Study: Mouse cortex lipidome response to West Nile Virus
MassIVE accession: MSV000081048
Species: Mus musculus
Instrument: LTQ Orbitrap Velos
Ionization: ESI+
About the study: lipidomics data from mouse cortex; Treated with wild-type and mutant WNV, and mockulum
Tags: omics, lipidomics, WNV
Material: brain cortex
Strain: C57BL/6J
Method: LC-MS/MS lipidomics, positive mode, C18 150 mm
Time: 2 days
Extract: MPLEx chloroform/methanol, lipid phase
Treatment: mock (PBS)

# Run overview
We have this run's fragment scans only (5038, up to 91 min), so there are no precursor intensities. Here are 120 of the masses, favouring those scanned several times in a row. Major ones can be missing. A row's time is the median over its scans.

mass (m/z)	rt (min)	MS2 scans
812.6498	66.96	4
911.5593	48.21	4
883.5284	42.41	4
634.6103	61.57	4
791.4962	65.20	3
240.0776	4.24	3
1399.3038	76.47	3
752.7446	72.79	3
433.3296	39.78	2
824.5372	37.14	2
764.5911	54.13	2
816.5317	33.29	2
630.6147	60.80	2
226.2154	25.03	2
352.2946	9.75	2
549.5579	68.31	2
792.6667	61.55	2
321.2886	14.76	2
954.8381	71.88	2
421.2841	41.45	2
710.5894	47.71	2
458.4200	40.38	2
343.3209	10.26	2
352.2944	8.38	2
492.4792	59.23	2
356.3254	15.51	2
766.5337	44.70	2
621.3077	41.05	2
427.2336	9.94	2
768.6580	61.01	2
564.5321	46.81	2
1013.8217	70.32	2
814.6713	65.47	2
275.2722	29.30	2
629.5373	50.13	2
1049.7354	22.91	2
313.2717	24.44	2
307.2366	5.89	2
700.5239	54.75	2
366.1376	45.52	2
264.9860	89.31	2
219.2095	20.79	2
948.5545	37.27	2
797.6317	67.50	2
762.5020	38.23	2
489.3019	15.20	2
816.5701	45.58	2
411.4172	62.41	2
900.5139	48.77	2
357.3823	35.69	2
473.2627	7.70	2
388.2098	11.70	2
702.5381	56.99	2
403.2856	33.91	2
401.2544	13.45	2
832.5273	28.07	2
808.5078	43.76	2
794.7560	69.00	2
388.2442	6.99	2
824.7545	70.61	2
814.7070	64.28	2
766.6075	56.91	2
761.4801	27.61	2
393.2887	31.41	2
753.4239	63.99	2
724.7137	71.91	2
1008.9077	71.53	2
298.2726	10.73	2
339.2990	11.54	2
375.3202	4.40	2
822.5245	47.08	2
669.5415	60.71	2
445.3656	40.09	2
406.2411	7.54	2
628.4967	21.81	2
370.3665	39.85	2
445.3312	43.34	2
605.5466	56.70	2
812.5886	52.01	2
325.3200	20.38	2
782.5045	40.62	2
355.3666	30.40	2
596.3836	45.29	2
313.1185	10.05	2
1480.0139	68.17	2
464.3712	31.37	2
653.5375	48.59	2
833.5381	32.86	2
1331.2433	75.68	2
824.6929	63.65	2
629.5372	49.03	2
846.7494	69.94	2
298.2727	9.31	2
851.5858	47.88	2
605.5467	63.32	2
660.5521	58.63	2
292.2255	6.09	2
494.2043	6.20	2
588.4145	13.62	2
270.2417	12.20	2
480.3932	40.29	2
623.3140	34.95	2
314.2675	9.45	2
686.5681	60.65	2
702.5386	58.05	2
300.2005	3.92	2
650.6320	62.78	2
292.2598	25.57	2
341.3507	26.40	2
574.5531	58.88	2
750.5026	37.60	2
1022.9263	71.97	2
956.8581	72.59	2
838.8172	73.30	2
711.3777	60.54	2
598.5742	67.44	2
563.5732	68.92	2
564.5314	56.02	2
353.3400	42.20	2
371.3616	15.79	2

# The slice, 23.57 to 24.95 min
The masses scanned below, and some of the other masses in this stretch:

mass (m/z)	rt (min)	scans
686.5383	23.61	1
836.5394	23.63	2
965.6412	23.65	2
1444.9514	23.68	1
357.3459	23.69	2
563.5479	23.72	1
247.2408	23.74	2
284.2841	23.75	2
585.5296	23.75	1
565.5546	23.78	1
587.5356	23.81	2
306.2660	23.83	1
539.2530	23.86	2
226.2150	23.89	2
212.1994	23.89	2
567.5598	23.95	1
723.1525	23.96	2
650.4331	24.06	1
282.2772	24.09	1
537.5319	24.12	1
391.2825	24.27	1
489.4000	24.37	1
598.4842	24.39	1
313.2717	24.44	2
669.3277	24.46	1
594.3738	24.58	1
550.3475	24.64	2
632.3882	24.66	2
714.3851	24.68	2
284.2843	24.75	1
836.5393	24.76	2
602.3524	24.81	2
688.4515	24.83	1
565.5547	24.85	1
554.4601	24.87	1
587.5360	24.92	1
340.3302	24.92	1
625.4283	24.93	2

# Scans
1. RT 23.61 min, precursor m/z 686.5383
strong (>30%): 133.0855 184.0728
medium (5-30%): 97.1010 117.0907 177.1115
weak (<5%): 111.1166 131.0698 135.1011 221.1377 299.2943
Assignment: By mass alone: 133.0855 C6H13O3+, 117.0907 C6H13O2+, 97.1010 C7H13+. Possible markers: 133.0855 (polyethylene glycol unit). Formula: undetermined. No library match.

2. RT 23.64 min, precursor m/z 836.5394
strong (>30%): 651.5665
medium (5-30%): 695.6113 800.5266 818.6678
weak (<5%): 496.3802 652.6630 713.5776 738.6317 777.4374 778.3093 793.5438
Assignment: Ion formula C46H79NO10P+; adduct and structure open. Confidence 0.98. Class: Glycerophospholipids. This scan alone may not settle the call.
Peaks:
651.5665: C44H75O3+

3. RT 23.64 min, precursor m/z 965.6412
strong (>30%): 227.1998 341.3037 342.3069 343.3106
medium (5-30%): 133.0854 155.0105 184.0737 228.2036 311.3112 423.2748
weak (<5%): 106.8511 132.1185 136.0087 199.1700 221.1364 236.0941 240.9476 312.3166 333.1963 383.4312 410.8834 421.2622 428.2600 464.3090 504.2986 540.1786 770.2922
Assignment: Tentative composition C46H97N2O14P2+. What was isolated is the M+2 isotope of that ion. Confidence 0.80.

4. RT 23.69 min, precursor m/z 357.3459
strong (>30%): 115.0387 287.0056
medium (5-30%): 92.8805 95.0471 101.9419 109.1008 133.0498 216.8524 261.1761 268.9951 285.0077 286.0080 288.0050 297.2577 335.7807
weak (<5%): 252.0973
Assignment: By mass alone: 115.0387 C5H7O3+, 109.1008 C8H13+. Formula: undetermined. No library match.

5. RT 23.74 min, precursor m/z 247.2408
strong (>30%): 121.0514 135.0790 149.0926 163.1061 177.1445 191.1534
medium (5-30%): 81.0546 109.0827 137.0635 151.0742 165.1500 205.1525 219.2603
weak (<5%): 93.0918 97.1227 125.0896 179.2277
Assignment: Ion formula C18H31+; adduct and structure open. This scan alone may not settle the call. Much of the strong signal is not assigned to this ion.

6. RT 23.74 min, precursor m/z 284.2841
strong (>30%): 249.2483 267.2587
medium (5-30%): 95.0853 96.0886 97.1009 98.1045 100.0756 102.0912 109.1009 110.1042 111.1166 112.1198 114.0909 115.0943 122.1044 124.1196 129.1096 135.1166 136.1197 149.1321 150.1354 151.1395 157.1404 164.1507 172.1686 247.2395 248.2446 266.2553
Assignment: Mass differences fit NH3 to 267.2587, H2O + NH3 to 249.2483. Formula: undetermined. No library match.

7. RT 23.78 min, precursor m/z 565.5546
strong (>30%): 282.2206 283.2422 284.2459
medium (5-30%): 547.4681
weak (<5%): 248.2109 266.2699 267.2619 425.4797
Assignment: Tentative composition C36H71N2O2+. What was isolated is the M+2 isotope of that ion. Confidence 0.83.

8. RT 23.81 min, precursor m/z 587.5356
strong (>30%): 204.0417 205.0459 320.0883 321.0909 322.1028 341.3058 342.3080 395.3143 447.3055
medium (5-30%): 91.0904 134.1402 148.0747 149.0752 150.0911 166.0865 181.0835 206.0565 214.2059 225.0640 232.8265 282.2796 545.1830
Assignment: By mass alone: 166.0865 C9H12NO2+, 150.0911 C9H12NO+. Formula: undetermined. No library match.

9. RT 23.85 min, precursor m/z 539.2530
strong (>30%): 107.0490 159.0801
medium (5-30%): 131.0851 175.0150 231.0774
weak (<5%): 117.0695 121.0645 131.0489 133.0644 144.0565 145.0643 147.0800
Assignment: By mass alone: 131.0851 C10H11+, 107.0490 C7H7O+. Candidate ion formulas, none certain: C31H40O6P+, score 0.45. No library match.

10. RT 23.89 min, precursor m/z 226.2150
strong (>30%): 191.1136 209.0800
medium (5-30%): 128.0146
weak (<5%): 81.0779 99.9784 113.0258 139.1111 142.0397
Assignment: Ion formula C14H28NO+; adduct and structure open. This scan alone may not settle the call. Much of the strong signal is not assigned to this ion.

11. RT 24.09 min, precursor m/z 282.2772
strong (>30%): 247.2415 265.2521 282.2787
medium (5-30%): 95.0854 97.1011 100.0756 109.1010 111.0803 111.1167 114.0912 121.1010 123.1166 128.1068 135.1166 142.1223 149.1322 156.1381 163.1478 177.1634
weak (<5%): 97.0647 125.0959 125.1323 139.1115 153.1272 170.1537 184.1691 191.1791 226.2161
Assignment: A weak lead: FA 18:1 amide, C18H35NO, [M+H]+. Confidence 0.50.
Peaks:
282.2787: precursor
265.2521: C18H33O+ loss of NH3
247.2415: C18H31+ loss of H2O + NH3
226.2161: C14H28NO+ loss of C4H8
184.1691: C11H22NO+ loss of C7H14
170.1537: C10H20NO+
156.1381: C9H18NO+
153.1272: C10H17O+
149.1322: C11H17+
142.1223: C8H16NO+
139.1115: C9H15O+
135.1166: C10H15+
128.1068: C7H14NO+
125.1323: C9H17+
125.0959: C8H13O+
123.1166: C9H15+
121.1010: C9H13+
114.0912: C6H12NO+
111.1167: C8H15+
111.0803: C7H11O+
109.1010: C8H13+
100.0756: C5H10NO+
97.1011: C7H13+
97.0647: C6H9O+
95.0854: C7H11+

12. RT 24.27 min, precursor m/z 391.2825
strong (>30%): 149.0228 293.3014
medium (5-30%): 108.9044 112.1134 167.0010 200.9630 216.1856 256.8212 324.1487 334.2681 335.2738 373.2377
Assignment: C24H39O4+; most likely C24H38O4 as [M+H]+. No structure assigned.

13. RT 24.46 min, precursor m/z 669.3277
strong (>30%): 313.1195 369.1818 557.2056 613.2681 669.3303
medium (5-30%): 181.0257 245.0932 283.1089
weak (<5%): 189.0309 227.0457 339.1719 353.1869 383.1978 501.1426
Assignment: Mass differences fit C4H8 to 613.2681. Candidate ion formulas, none certain: C41H46N2NaO5+, score 0.14. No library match.

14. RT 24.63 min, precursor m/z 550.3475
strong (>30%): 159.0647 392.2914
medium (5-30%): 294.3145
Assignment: Tentatively CCCCCCCCCCCCC=COCC(COP(=O)(O)OCCNC(=O)CCCCC)OC(C)=O or a related isomer (C27H52NO8P, [M+H]+). Confidence 0.51. Class: Glycerophospholipids.
Peaks:
392.2914: C20H43NO4P+
294.3145: C20H40N+
159.0647: C7H11O4+

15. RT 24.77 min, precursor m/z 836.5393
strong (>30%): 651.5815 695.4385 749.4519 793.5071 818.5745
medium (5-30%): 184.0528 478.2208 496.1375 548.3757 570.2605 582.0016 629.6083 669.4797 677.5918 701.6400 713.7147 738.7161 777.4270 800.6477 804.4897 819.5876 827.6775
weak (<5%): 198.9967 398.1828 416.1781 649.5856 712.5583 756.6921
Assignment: Ion formula C46H79NO10P+; adduct and structure open. This scan alone may not settle the call.

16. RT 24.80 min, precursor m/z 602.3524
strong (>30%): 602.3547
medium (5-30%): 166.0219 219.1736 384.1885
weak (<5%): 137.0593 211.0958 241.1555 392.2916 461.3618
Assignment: [M+Na]+ of C34H49N3O5, probably Cn1c(=O)n(Cc2cc(C(C)(C)C)c(O)c(C(C)(C)C)c2)c(=O)n(Cc2cc(C(C)(C)C)c(O)c(C(C)(C)C)c2)c1=O. Confidence 0.77.
Peaks:
602.3547: precursor
384.1885: C19H27N3NaO4+
241.1555: C15H22NaO+
219.1736: C15H23O+ (piece *Cc1cc(C(C)(C)C)c(O)c(C(C)(C)C)c1)
211.0958: C11H15O4+
166.0219: C4H5N3NaO3+
137.0593: C8H9O2+
Chance of each structure for C34H49N3O5 [M+Na]+:
Cn1c(=O)n(Cc2cc(C(C)(C)C)c(O)c(C(C)(C)C)c2)c(=O)n(Cc2cc(C(C)(C)C)c(O)c(C(C)(C)C)c2)c1=O: 0.77
none of these: 0.23

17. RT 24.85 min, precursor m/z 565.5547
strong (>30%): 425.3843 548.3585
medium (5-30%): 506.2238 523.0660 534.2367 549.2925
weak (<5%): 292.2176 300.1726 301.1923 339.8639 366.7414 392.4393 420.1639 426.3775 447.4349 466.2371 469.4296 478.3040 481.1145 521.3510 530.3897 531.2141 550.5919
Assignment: Tentative composition C36H71N2O2+. What was isolated is the M+2 isotope of that ion.

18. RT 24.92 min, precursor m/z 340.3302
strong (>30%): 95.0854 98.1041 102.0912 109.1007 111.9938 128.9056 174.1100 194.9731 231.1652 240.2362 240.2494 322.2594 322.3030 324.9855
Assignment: Tentative composition C20H42N3O+. This scan alone may not settle the call.

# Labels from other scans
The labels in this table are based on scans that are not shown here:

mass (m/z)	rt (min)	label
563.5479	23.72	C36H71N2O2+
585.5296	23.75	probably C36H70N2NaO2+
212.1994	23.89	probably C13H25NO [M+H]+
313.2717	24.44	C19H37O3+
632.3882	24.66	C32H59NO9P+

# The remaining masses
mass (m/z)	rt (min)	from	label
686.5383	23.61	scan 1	no label
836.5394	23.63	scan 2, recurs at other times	probably C46H79NO10P+ (perhaps background, or a peak's tail)
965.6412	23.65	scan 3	perhaps an isotope peak of C46H97N2O14P2+
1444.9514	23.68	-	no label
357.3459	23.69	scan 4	no label
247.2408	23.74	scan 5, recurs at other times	probably C18H31+ (the spectrum may be mixed) (perhaps background, or a peak's tail)
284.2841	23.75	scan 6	no label
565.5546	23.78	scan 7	perhaps an isotope peak of C36H71N2O2+
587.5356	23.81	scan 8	no label
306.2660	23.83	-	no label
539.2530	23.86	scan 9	no label
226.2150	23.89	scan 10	probably C14H28NO+ (the spectrum may be mixed)
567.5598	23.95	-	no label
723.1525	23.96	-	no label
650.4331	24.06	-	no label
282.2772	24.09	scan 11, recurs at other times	tentatively FA 18:1 amide, C18H35NO [M+H]+, usually a lab contaminant (perhaps background, or a peak's tail)
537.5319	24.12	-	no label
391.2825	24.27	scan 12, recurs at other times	probably C24H38O4 [M+H]+ (perhaps background, or a peak's tail)
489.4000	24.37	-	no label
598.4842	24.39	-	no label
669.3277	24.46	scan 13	no label
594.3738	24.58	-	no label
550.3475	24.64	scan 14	tentatively CCCCCCCCCCCCC=COCC(COP(=O)(O)OCCNC(=O)CCCCC)OC(C)=O or an isomer, C27H52NO8P [M+H]+
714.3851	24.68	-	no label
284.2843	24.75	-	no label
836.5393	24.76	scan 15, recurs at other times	probably C46H79NO10P+ (perhaps background, or a peak's tail)
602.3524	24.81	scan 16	likely Cn1c(=O)n(Cc2cc(C(C)(C)C)c(O)c(C(C)(C)C)c2)c(=O)n(Cc2cc(C(C)(C)C)c(O)c(C(C)(C)C)c2)c1=O, C34H49N3O5 [M+Na]+, usually a lab contaminant
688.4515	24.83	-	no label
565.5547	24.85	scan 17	perhaps an isotope peak of C36H71N2O2+
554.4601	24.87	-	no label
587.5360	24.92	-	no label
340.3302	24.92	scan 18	tentatively C20H42N3O+
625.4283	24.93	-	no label